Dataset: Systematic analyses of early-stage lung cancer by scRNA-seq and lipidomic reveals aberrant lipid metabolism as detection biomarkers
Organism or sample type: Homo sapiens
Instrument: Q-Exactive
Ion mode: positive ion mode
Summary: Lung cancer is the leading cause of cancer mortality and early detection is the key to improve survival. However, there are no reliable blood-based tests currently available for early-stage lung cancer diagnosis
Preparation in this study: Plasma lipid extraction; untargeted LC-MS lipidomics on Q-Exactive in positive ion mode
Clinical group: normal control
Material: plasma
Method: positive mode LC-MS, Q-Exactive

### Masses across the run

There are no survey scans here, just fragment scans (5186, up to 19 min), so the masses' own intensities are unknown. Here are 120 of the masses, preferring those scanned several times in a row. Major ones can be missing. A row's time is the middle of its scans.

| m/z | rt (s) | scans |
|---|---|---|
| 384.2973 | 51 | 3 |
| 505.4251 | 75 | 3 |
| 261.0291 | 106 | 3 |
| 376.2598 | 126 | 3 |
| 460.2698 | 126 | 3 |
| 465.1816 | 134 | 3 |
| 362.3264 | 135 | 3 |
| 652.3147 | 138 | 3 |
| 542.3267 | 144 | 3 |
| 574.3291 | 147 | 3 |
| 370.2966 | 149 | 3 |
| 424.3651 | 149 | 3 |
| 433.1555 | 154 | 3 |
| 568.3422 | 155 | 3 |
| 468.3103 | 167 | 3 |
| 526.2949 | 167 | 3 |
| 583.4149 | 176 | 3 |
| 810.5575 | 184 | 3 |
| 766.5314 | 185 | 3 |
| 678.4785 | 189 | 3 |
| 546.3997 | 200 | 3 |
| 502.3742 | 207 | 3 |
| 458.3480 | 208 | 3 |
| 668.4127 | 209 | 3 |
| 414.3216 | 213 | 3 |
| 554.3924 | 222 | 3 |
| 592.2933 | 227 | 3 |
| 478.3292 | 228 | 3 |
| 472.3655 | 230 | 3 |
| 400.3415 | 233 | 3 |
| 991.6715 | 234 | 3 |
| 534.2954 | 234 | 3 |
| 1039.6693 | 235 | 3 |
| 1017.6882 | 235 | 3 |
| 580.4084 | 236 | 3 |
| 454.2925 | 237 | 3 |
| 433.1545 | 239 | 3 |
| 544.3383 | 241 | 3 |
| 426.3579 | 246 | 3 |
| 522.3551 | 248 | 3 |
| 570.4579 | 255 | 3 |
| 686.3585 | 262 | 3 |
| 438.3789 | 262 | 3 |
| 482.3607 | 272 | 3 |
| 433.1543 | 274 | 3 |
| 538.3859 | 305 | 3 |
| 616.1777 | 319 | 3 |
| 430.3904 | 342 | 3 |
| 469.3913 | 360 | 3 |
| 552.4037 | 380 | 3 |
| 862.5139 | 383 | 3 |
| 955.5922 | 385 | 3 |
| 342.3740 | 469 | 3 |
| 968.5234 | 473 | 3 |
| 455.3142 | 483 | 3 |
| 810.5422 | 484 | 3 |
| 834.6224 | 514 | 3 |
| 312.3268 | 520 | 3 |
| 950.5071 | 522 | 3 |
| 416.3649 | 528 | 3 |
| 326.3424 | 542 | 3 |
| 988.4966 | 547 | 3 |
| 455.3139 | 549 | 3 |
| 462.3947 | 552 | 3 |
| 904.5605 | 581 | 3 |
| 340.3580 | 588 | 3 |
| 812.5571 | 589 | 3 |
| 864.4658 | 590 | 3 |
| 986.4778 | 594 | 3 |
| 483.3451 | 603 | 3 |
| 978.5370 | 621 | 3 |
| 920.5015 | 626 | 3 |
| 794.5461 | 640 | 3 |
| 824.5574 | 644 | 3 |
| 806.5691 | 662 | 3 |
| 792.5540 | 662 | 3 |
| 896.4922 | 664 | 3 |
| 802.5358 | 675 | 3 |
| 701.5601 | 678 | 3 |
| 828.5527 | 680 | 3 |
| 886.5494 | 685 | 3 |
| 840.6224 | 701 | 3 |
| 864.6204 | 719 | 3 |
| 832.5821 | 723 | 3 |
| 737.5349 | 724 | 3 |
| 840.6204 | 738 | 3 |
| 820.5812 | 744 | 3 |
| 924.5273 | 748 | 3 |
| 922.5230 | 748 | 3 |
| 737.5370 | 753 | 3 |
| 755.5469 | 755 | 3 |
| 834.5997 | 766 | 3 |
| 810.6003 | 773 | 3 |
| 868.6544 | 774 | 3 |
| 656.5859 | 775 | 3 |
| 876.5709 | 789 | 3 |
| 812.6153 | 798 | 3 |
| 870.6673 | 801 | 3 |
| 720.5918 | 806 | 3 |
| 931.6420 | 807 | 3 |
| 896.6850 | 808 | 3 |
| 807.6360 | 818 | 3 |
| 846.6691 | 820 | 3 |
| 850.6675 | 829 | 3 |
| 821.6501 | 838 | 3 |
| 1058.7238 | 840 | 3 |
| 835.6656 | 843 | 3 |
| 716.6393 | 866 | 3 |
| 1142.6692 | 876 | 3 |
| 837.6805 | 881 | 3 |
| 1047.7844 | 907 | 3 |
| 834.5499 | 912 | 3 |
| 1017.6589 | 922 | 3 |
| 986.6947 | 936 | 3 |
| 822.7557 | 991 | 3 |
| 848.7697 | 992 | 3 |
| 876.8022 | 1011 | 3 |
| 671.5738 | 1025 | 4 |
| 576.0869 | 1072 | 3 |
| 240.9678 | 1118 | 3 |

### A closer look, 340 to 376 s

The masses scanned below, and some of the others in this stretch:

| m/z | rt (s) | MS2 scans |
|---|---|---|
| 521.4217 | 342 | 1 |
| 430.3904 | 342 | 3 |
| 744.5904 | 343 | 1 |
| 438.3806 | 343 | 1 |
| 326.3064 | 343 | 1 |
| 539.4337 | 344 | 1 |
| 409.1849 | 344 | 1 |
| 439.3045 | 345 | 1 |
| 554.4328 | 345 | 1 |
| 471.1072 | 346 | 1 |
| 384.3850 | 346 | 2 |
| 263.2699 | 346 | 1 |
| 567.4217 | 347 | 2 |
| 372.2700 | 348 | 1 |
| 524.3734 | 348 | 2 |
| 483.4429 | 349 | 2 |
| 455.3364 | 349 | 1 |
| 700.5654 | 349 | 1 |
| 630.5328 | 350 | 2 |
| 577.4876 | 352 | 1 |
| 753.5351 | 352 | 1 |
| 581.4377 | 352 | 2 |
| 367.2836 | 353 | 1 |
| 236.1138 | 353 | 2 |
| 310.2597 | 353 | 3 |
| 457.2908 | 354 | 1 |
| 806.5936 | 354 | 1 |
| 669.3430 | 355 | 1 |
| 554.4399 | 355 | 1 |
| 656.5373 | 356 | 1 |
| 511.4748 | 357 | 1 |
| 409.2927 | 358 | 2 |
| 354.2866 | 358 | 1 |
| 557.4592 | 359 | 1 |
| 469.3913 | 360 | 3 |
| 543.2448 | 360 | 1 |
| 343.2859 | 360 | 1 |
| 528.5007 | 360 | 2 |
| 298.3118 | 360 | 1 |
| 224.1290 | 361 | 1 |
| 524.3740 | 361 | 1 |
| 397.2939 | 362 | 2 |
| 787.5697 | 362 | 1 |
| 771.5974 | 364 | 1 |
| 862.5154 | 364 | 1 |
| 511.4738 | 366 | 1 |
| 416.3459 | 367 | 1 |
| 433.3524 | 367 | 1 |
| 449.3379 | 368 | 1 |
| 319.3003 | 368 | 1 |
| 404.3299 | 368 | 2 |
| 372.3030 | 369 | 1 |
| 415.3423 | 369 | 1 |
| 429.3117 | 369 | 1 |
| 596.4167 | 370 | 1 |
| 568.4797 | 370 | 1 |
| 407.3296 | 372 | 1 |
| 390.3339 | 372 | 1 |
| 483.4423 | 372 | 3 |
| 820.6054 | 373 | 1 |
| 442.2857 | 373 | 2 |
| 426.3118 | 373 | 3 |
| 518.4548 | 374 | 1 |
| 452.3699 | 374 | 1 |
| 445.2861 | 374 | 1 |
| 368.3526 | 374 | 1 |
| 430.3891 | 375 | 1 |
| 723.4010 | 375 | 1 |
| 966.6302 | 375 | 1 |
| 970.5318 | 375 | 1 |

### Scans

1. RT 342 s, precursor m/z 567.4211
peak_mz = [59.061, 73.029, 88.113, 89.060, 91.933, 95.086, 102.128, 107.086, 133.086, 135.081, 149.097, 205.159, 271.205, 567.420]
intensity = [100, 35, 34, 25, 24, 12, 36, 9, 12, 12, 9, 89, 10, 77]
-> Tentative composition C40H55O2+. This scan alone may not settle the call.

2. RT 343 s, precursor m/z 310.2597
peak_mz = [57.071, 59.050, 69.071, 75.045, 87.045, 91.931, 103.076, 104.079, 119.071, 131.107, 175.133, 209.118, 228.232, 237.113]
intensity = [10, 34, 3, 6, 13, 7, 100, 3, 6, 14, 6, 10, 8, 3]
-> Ion C15H36NO5+, likely [M+NH4]+ of C15H32O5; structure open. (p = 0.97). Likely class: Organooxygen compounds.
Ranked candidates for C15H32O5 [M+NH4]+: CCCCOCCOCCOCOCCOCCCC (in silico) 0.19 | none of these 0.81
Fragment ions: m/z 57.071 C4H9+ | m/z 59.050 C3H7O+ | m/z 75.045 C3H7O2+ | m/z 87.045 C4H7O2+ | m/z 103.076 C5H11O2+ | m/z 119.071 C5H11O3+ | m/z 131.107 C7H15O2+ | m/z 228.232 C14H30NO+

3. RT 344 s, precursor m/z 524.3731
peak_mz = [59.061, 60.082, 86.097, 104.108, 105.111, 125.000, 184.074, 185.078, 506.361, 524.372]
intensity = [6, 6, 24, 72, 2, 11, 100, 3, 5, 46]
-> lysophosphatidylcholine; LPC 18:0; C26H54NO7P; [M+H]+.
Fragment ions: m/z 60.082 C3H10N+ | m/z 86.097 C5H12N+ | m/z 104.108 C5H14NO+ | m/z 125.000 C2H6O4P+ | m/z 184.074 C5H15NO4P+ | m/z 506.361 C26H53NO6P+ | m/z 524.372 C26H55NO7P+ (precursor)

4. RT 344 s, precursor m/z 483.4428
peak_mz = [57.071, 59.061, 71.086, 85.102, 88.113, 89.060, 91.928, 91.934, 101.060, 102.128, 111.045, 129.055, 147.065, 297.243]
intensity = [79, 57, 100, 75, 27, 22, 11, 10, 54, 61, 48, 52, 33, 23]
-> Ion C30H59O4+, likely [M+H]+ of C30H58O4; structure open. (p = 0.95). Likely class: Fatty Acyls.
Ranked candidates for C30H58O4 [M+H]+: bis(10-methylundecyl) hexanedioate, CC(C)CCCCCCCCCOC(=O)CCCCC(=O)OCCCCCCCCCC(C)C 0.24 | didodecyl hexanedioate, CCCCCCCCCCCCOC(=O)CCCCC(=O)OCCCCCCCCCCCC 0.09 | bis(2-ethyldecyl) hexanedioate, CCCCCCCCC(CC)COC(=O)CCCCC(=O)OCC(CC)CCCCCCCC 0.05 | bis(2-butyloctyl) hexanedioate, CCCCCCC(CCCC)COC(=O)CCCCC(=O)OCC(CCCC)CCCCCC 0.04 | none of these 0.58
Fragment ions: m/z 57.071 C4H9+ | m/z 71.086 C5H11+ | m/z 85.102 C6H13+ | m/z 101.060 C5H9O2+ | m/z 111.045 C6H7O2+ | m/z 129.055 C6H9O3+ | m/z 147.065 C6H11O4+ | m/z 297.243 C18H33O3+

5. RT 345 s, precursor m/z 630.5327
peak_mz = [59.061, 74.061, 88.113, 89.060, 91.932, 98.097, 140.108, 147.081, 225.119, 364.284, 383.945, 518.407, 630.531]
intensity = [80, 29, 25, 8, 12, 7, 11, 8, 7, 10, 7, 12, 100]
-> C35H67F3N5O+ fits the precursor's mass; [M+H]+ of C35H66F3N5O. Structure not assigned.
Fragment ions: m/z 59.061 C2H7N2+ | m/z 74.061 C3H8NO+ | m/z 88.113 C5H14N+ | m/z 98.097 C6H12N+ | m/z 140.108 C8H14NO+ | m/z 147.081 C10H11O+ | m/z 225.119 C12H15F2N2+ | m/z 364.284 C20H37F3NO+ | m/z 518.407 C27H51F3N5O+ | m/z 630.531 C35H67F3N5O+ (precursor)

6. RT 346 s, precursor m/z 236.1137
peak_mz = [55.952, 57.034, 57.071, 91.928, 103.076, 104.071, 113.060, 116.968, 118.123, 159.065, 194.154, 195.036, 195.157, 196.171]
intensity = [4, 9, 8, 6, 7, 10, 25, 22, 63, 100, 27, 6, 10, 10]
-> The ion is C9H18NO6+. (p = 0.98).
Fragment ions: m/z 57.034 C3H5O+ | m/z 57.071 C4H9+ | m/z 103.076 C5H11O2+ | m/z 113.060 C6H9O2+ | m/z 159.065 C7H11O4+

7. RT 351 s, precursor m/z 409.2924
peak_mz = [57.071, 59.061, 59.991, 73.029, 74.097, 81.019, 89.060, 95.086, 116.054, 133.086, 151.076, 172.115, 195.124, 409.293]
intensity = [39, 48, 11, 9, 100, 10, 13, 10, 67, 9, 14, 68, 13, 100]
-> Low-mass fragments fit 95.086 C7H11+, 89.060 C4H9O2+, 74.097 C4H12N+, 73.029 C3H5O2+, 59.061 C2H7N2+, 57.071 C4H9+. No formula scored well. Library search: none.

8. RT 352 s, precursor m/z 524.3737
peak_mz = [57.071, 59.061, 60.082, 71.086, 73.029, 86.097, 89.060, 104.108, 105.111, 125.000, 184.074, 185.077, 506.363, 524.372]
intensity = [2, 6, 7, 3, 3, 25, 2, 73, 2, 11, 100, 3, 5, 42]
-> LPC 18:0, C26H54NO7P, [M+H]+; lysophosphatidylcholine by its class-specific fragments.
Fragment ions: m/z 60.082 C3H10N+ | m/z 86.097 C5H12N+ | m/z 104.108 C5H14NO+ | m/z 125.000 C2H6O4P+ | m/z 184.074 C5H15NO4P+ | m/z 506.363 C26H53NO6P+ | m/z 524.372 C26H55NO7P+ (precursor)

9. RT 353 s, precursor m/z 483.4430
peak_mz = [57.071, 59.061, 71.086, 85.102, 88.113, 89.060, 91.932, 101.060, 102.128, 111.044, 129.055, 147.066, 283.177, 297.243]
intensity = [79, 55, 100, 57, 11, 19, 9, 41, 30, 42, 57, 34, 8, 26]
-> Ion C30H59O4+, likely [M+H]+ of C30H58O4; structure open. (p = 0.96). Likely class: Fatty Acyls.
Ranked candidates for C30H58O4 [M+H]+: bis(10-methylundecyl) hexanedioate, CC(C)CCCCCCCCCOC(=O)CCCCC(=O)OCCCCCCCCCC(C)C 0.24 | didodecyl hexanedioate, CCCCCCCCCCCCOC(=O)CCCCC(=O)OCCCCCCCCCCCC 0.09 | bis(2-ethyldecyl) hexanedioate, CCCCCCCCC(CC)COC(=O)CCCCC(=O)OCC(CC)CCCCCCCC 0.05 | bis(2-butyloctyl) hexanedioate, CCCCCCC(CCCC)COC(=O)CCCCC(=O)OCC(CCCC)CCCCCC 0.04 | none of these 0.58
Fragment ions: m/z 57.071 C4H9+ | m/z 71.086 C5H11+ | m/z 85.102 C6H13+ | m/z 101.060 C5H9O2+ | m/z 111.044 C6H7O2+ | m/z 129.055 C6H9O3+ | m/z 147.066 C6H11O4+ | m/z 297.243 C18H33O3+

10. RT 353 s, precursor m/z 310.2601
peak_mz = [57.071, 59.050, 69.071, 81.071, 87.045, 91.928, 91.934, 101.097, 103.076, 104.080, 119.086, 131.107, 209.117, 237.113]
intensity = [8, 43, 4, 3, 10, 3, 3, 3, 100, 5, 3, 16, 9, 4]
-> Ion C15H36NO5+, likely [M+NH4]+ of C15H32O5; structure open. (p = 0.97). Likely class: Organooxygen compounds.
Ranked candidates for C15H32O5 [M+NH4]+: CCCCOCCOCCOCOCCOCCCC (in silico) 0.19 | none of these 0.81
Fragment ions: m/z 57.071 C4H9+ | m/z 59.050 C3H7O+ | m/z 87.045 C4H7O2+ | m/z 103.076 C5H11O2+ | m/z 131.107 C7H15O2+

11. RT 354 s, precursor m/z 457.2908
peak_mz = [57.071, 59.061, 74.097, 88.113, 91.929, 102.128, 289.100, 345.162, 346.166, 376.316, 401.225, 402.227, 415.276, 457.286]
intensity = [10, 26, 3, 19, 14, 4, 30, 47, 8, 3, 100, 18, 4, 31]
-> Low-mass fragments fit 88.113 C5H14N+, 59.061 C2H7N2+, 57.071 C4H9+. No formula scored well. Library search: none.

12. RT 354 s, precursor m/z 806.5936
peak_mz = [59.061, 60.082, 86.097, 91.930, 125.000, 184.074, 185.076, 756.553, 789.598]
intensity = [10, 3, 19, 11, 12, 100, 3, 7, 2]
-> A weak lead: PC 35:1;O2, C43H84NO10P, [M+H]+. (p = 0.57).
Fragment ions: m/z 86.097 C5H12N+ | m/z 125.000 C2H6O4P+ | m/z 184.074 C5H15NO4P+ | m/z 756.553 C42H79NO8P+

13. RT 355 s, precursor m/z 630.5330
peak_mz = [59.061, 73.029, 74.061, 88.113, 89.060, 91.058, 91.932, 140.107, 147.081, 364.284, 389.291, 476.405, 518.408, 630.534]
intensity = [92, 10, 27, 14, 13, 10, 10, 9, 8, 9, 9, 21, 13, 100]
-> Low-mass fragments fit 89.060 C4H9O2+, 88.113 C5H14N+, 74.061 C3H8NO+, 73.029 C3H5O2+, 59.061 C2H7N2+. No formula scored well. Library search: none.

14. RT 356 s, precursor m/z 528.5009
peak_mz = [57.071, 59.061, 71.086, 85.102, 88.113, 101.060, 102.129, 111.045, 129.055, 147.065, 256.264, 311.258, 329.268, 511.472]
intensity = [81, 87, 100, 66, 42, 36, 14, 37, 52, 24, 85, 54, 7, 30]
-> The ion is C32H66NO4+. (p = 0.95). Likely class: Fatty Acyls.
Fragment ions: m/z 57.071 C4H9+ | m/z 71.086 C5H11+ | m/z 85.102 C6H13+ | m/z 101.060 C5H9O2+ | m/z 111.045 C6H7O2+ | m/z 129.055 C6H9O3+ | m/z 147.065 C6H11O4+ | m/z 256.264 C16H34NO+ | m/z 329.268 C19H37O4+ | m/z 511.472 C32H63O4+

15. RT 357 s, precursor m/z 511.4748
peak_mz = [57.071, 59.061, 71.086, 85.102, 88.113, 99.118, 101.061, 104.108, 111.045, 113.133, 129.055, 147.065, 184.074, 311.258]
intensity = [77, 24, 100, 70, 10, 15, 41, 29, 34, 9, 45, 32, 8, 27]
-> The ion is C32H63O4+. (p = 0.99). Likely class: Fatty Acyls.
Fragment ions: m/z 57.071 C4H9+ | m/z 71.086 C5H11+ | m/z 85.102 C6H13+ | m/z 99.118 C7H15+ | m/z 101.061 C5H9O2+ | m/z 111.045 C6H7O2+ | m/z 113.133 C8H17+ | m/z 129.055 C6H9O3+ | m/z 147.065 C6H11O4+ | m/z 311.258 C19H35O3+

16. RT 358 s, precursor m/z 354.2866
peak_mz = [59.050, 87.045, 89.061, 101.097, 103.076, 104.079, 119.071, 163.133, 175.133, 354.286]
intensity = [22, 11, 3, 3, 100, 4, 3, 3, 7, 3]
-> Ion C17H40NO6+, likely [M+NH4]+ of C17H36O6; structure open. (p = 0.95). Likely class: Organooxygen compounds.
Ranked candidates for C17H36O6 [M+NH4]+: CCCCOCCOCCOCOCCOCCOCCCC 0.42 | none of these 0.58
Fragment ions: m/z 59.050 C3H7O+ | m/z 87.045 C4H7O2+ | m/z 103.076 C5H11O2+ | m/z 175.133 C9H19O3+ | m/z 354.286 C17H40NO6+ (precursor)

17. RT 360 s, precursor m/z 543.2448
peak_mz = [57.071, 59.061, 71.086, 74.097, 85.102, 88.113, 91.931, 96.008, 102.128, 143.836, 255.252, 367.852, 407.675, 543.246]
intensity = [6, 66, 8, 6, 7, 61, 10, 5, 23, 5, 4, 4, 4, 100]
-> Low-mass fragments fit 102.128 C6H16N+, 96.008 C4H2NO2+, 88.113 C5H14N+, 85.102 C6H13+, 74.097 C4H12N+, 71.086 C5H11+, 59.061 C2H7N2+, 57.071 C4H9+. No formula scored well. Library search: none.

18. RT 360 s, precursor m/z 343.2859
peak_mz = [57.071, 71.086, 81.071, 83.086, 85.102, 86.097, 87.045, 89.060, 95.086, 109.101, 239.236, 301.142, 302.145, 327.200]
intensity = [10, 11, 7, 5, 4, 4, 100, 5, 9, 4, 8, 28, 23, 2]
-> Ion C20H39O4+, likely [M+H]+ of C20H38O4; structure open. (p = 0.82). Likely class: Fatty Acyls.
Ranked candidates for C20H38O4 [M+H]+: 2-acetyloxyethyl hexadecanoate, CCCCCCCCCCCCCCCC(=O)OCCOC(C)=O (in silico) 0.17 | none of these 0.83
Fragment ions: m/z 57.071 C4H9+ | m/z 71.086 C5H11+ | m/z 81.071 C6H9+ | m/z 83.086 C6H11+ | m/z 85.102 C6H13+ | m/z 87.045 C4H7O2+ | m/z 95.086 C7H11+ | m/z 109.101 C8H13+

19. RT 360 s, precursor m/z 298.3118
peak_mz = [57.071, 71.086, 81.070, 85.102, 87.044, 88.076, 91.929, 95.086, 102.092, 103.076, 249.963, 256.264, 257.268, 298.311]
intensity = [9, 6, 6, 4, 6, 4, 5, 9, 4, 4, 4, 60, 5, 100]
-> Ion C19H40NO+, likely [M+H]+ of C19H39NO; structure open. (p = 0.93).
Fragment ions: m/z 57.071 C4H9+ | m/z 71.086 C5H11+ | m/z 81.070 C6H9+ | m/z 85.102 C6H13+ | m/z 88.076 C4H10NO+ | m/z 95.086 C7H11+ | m/z 102.092 C5H12NO+ | m/z 256.264 C16H34NO+ | m/z 298.311 C19H40NO+ (precursor)

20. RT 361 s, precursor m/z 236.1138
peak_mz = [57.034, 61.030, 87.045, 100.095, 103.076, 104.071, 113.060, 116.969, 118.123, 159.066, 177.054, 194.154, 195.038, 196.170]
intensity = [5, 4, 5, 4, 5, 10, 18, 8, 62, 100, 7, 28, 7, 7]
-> The ion is C9H18NO6+. (p = 0.98).
Fragment ions: m/z 57.034 C3H5O+ | m/z 87.045 C4H7O2+ | m/z 103.076 C5H11O2+ | m/z 113.060 C6H9O2+ | m/z 159.066 C7H11O4+

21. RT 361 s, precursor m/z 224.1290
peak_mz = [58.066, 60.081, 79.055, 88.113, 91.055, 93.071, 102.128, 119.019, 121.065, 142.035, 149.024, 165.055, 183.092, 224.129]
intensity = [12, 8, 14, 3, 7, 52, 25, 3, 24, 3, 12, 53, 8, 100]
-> The ion is C12H18NO3+. (p = 1.00).
Fragment ions: m/z 58.066 C3H8N+ | m/z 60.081 C3H10N+ | m/z 79.055 C6H7+ | m/z 88.113 C5H14N+ | m/z 91.055 C7H7+ | m/z 93.071 C7H9+ | m/z 121.065 C8H9O+ | m/z 165.055 C9H9O3+ | m/z 224.129 C12H18NO3+ (precursor)

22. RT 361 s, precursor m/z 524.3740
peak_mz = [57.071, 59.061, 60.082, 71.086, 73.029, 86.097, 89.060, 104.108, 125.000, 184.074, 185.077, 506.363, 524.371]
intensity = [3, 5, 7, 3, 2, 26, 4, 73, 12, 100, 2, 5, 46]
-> [M+H]+ of LPC 18:0, C26H54NO7P (rule-based lipid annotation).
Fragment ions: m/z 60.082 C3H10N+ | m/z 86.097 C5H12N+ | m/z 104.108 C5H14NO+ | m/z 125.000 C2H6O4P+ | m/z 184.074 C5H15NO4P+ | m/z 506.363 C26H53NO6P+ | m/z 524.371 C26H55NO7P+ (precursor)

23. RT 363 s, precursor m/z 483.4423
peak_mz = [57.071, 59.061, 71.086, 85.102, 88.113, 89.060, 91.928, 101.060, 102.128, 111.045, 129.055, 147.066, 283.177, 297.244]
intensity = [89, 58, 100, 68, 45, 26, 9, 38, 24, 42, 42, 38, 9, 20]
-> Ion C30H59O4+, likely [M+H]+ of C30H58O4; structure open. (p = 0.96). Likely class: Fatty Acyls.
Ranked candidates for C30H58O4 [M+H]+: bis(10-methylundecyl) hexanedioate, CC(C)CCCCCCCCCOC(=O)CCCCC(=O)OCCCCCCCCCC(C)C 0.24 | didodecyl hexanedioate, CCCCCCCCCCCCOC(=O)CCCCC(=O)OCCCCCCCCCCCC 0.09 | bis(2-ethyldecyl) hexanedioate, CCCCCCCCC(CC)COC(=O)CCCCC(=O)OCC(CC)CCCCCCCC 0.05 | bis(2-butyloctyl) hexanedioate, CCCCCCC(CCCC)COC(=O)CCCCC(=O)OCC(CCCC)CCCCCC 0.04 | none of these 0.58
Fragment ions: m/z 57.071 C4H9+ | m/z 71.086 C5H11+ | m/z 85.102 C6H13+ | m/z 101.060 C5H9O2+ | m/z 111.045 C6H7O2+ | m/z 129.055 C6H9O3+ | m/z 147.066 C6H11O4+ | m/z 297.244 C18H33O3+

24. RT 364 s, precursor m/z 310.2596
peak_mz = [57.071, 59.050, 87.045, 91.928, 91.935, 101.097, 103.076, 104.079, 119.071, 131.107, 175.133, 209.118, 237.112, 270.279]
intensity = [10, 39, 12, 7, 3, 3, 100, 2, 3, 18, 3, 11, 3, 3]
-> Ion C15H36NO5+, likely [M+NH4]+ of C15H32O5; structure open. (p = 0.97). Likely class: Organooxygen compounds.
Ranked candidates for C15H32O5 [M+NH4]+: CCCCOCCOCCOCOCCOCCCC (in silico) 0.19 | none of these 0.81
Fragment ions: m/z 57.071 C4H9+ | m/z 59.050 C3H7O+ | m/z 87.045 C4H7O2+ | m/z 103.076 C5H11O2+ | m/z 131.107 C7H15O2+

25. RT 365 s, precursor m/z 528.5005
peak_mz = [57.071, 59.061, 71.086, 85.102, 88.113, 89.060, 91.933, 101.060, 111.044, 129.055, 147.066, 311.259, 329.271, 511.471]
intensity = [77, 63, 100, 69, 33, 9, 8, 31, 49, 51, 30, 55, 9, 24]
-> The ion is C32H66NO4+. (p = 0.95). Likely class: Fatty Acyls.
Fragment ions: m/z 57.071 C4H9+ | m/z 71.086 C5H11+ | m/z 85.102 C6H13+ | m/z 101.060 C5H9O2+ | m/z 111.044 C6H7O2+ | m/z 129.055 C6H9O3+ | m/z 147.066 C6H11O4+ | m/z 329.271 C19H37O4+

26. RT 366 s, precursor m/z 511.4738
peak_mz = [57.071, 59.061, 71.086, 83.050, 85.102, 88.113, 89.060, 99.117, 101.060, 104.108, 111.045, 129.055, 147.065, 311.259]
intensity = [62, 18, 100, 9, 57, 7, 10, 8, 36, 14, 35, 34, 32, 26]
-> The ion is C32H63O4+. (p = 0.99). Likely class: Fatty Acyls.
Fragment ions: m/z 57.071 C4H9+ | m/z 71.086 C5H11+ | m/z 83.050 C5H7O+ | m/z 85.102 C6H13+ | m/z 99.117 C7H15+ | m/z 101.060 C5H9O2+ | m/z 111.045 C6H7O2+ | m/z 129.055 C6H9O3+ | m/z 147.065 C6H11O4+ | m/z 311.259 C19H35O3+

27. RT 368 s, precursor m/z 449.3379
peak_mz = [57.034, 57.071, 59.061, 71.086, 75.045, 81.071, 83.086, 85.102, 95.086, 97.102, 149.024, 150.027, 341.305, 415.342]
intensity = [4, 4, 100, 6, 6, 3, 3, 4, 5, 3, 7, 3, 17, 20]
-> Tentative formulas, best first: C26H45N2O4+ 0.58. The first would be C26H44N2O4 as [M+H]+. Assuming C26H45N2O4+: peaks explained: 341.305 C21H41O3+, 149.024 C8H5O3+, 95.086 C7H11+, 85.102 C6H13+, 75.045 C3H7O2+, 71.086 C5H11+, 59.061 C2H7N2+, 57.071 C4H9+. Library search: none.

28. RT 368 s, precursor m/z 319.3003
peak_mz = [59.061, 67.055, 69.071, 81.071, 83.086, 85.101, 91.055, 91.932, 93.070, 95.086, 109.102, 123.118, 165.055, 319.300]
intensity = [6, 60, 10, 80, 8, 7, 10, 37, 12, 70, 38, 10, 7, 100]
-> Ion C22H39O+, likely [M+H]+ of C22H38O; structure open. (p = 0.79).
Ranked candidates for C22H38O [M+H]+: docosa-13,16,19-trienal, CCC=CCC=CCC=CCCCCCCCCCCCC=O 0.22 | none of these 0.78
Fragment ions: m/z 67.055 C5H7+ | m/z 69.071 C5H9+ | m/z 81.071 C6H9+ | m/z 83.086 C6H11+ | m/z 85.101 C6H13+ | m/z 91.055 C7H7+ | m/z 93.070 C7H9+ | m/z 95.086 C7H11+ | m/z 109.102 C8H13+ | m/z 123.118 C9H15+ | m/z 319.300 C22H39O+ (precursor)

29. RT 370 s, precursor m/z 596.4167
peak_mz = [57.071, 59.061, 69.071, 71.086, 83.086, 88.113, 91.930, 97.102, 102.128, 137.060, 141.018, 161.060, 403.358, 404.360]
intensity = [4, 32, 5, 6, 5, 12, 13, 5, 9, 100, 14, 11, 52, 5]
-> Ion C33H58NO8+, likely [M+NH4]+ of C33H54O8; structure open. (p = 0.97).
Fragment ions: m/z 57.071 C4H9+ | m/z 69.071 C5H9+ | m/z 71.086 C5H11+ | m/z 83.086 C6H11+ | m/z 97.102 C7H13+ | m/z 137.060 C8H9O2+ | m/z 141.018 C6H5O4+ | m/z 161.060 C10H9O2+ | m/z 403.358 C27H47O2+

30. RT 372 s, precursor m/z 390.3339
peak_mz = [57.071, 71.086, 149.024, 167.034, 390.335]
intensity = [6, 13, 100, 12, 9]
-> The ion is C23H45NNaO2+. Another ion of the same compound would help confirm this.

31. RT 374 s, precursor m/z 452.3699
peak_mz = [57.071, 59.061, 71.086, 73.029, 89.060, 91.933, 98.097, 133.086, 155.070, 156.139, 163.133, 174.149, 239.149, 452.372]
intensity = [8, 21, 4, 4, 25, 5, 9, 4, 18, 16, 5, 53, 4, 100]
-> Ion C25H51NNaO4+, likely [M+Na]+ of C25H51NO4; structure open. (p = 0.90). Likely class: Fatty Acyls. Another ion of the same compound would help confirm this.
Fragment ions: m/z 57.071 C4H9+ | m/z 71.086 C5H11+ | m/z 73.029 C3H5O2+ | m/z 98.097 C6H12N+ | m/z 155.070 C8H11O3+ | m/z 156.139 C9H18NO+ | m/z 163.133 C8H19O3+ | m/z 174.149 C9H20NO2+ | m/z 452.372 C25H51NNaO4+ (precursor)

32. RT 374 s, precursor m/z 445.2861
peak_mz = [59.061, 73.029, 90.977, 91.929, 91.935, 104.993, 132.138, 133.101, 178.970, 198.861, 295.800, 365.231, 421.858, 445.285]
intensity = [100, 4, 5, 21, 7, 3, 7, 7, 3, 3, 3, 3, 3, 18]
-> Low-mass fragments fit 132.138 C7H18NO+, 59.061 C2H7N2+. Tentative formulas, best first: C29H37N2O2+ 0.16. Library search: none.

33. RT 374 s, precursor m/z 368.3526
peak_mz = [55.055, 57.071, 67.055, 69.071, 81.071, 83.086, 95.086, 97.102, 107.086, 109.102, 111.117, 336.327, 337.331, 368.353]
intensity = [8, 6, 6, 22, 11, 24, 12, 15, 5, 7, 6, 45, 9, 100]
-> Ion C23H46NO2+, likely [M+H]+ of C23H45NO2; structure open. (p = 0.93).
Fragment ions: m/z 55.055 C4H7+ | m/z 57.071 C4H9+ | m/z 67.055 C5H7+ | m/z 69.071 C5H9+ | m/z 81.071 C6H9+ | m/z 83.086 C6H11+ | m/z 95.086 C7H11+ | m/z 97.102 C7H13+ | m/z 107.086 C8H11+ | m/z 109.102 C8H13+ | m/z 111.117 C8H15+ | m/z 336.327 C22H42NO+ | m/z 368.353 C23H46NO2+ (precursor)

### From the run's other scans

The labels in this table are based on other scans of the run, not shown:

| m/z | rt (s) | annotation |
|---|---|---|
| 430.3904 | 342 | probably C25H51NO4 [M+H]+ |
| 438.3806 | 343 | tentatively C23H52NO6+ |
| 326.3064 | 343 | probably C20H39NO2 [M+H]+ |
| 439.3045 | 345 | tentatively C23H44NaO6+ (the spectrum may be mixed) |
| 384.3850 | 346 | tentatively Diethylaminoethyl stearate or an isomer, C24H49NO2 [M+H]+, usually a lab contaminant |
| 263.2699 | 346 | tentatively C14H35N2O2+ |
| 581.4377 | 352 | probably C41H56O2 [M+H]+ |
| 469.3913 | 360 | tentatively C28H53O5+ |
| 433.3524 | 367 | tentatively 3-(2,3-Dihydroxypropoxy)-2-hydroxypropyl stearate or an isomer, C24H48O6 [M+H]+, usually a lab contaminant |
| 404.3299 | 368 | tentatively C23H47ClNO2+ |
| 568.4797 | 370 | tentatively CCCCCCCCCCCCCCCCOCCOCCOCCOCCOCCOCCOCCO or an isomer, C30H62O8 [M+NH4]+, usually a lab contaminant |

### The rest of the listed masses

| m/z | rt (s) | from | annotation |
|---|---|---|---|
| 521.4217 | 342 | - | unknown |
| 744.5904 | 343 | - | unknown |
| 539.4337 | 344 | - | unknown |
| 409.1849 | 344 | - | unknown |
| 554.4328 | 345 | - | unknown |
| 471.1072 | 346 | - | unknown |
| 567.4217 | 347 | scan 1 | tentatively C40H55O2+ |
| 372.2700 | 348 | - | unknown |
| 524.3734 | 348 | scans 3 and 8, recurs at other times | LPC 18:0, C26H54NO7P [M+H]+ (perhaps background, or a peak's tail) |
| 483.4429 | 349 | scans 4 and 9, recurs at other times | probably C30H58O4 [M+H]+ (perhaps background, or a peak's tail) |
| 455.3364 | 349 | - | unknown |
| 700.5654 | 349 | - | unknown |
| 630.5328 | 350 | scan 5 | probably C35H66F3N5O [M+H]+ |
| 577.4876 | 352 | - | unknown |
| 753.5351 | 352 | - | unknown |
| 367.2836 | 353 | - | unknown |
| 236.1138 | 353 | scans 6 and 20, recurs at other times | C9H18NO6+ (perhaps background, or a peak's tail) |
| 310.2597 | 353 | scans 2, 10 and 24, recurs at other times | probably C15H32O5 [M+NH4]+ (perhaps background, or a peak's tail) |
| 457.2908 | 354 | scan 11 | unknown |
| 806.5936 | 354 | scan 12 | tentatively PC 35:1;O2, C43H84NO10P [M+H]+ |
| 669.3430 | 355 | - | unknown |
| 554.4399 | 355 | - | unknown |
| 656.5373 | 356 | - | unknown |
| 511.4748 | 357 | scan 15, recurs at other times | C32H63O4+ (perhaps background, or a peak's tail) |
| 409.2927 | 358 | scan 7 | unknown |
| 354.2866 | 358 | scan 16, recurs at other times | probably C17H36O6 [M+NH4]+ (perhaps background, or a peak's tail) |
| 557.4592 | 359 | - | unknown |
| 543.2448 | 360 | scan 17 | unknown |
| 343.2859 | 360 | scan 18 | probably C20H38O4 [M+H]+ |
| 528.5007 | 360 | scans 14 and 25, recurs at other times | C32H66NO4+ (perhaps background, or a peak's tail) |
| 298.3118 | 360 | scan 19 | probably C19H39NO [M+H]+ |
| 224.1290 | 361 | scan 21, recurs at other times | C12H18NO3+ (perhaps background, or a peak's tail) |
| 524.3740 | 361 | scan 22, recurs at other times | LPC 18:0, C26H54NO7P [M+H]+ (perhaps background, or a peak's tail) |
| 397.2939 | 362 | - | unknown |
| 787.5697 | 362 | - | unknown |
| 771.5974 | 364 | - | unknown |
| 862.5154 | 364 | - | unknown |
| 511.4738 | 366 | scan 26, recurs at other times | C32H63O4+ (perhaps background, or a peak's tail) |
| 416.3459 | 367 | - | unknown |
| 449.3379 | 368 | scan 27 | unknown |
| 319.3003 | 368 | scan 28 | probably C22H38O [M+H]+ |
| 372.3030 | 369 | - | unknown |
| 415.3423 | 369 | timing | probably [M+H-H2O]+ of the molecule that gives 433.3524 (C24H48O6), usually a lab contaminant |
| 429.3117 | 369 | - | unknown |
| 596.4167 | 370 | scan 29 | probably C33H54O8 [M+NH4]+ |
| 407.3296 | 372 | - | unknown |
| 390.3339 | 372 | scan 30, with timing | probably [M+Na]+ of the molecule that gives 368.3526 (C23H45NO2) |
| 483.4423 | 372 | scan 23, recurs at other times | probably C30H58O4 [M+H]+ (perhaps background, or a peak's tail) |
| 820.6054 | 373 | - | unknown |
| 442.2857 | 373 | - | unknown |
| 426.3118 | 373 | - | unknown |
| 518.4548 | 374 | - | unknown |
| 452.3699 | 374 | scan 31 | probably C25H51NO4 [M+Na]+ |
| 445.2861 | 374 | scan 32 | unknown |
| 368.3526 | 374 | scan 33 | probably C23H45NO2 [M+H]+ |
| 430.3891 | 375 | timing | probably [M+H]+ of the molecule that gives 452.3699 (C25H51NO4) |
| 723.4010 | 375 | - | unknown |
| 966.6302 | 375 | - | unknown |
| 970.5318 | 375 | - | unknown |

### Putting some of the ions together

- At 367 s, 2 masses probably come from one molecule, tentatively 3-(2,3-Dihydroxypropoxy)-2-hydroxypropyl stearate or an isomer (C24H48O6), usually a lab contaminant: 433.3524 [M+H]+ and 415.3423 [M+H-H2O]+.
- At 374 s, 2 masses probably come from one molecule, C25H51NO4: 452.3699 [M+Na]+ and 430.3891 [M+H]+.
- At 374 s, 2 masses probably come from one molecule, C23H45NO2: 368.3526 [M+H]+ and 390.3339 [M+Na]+.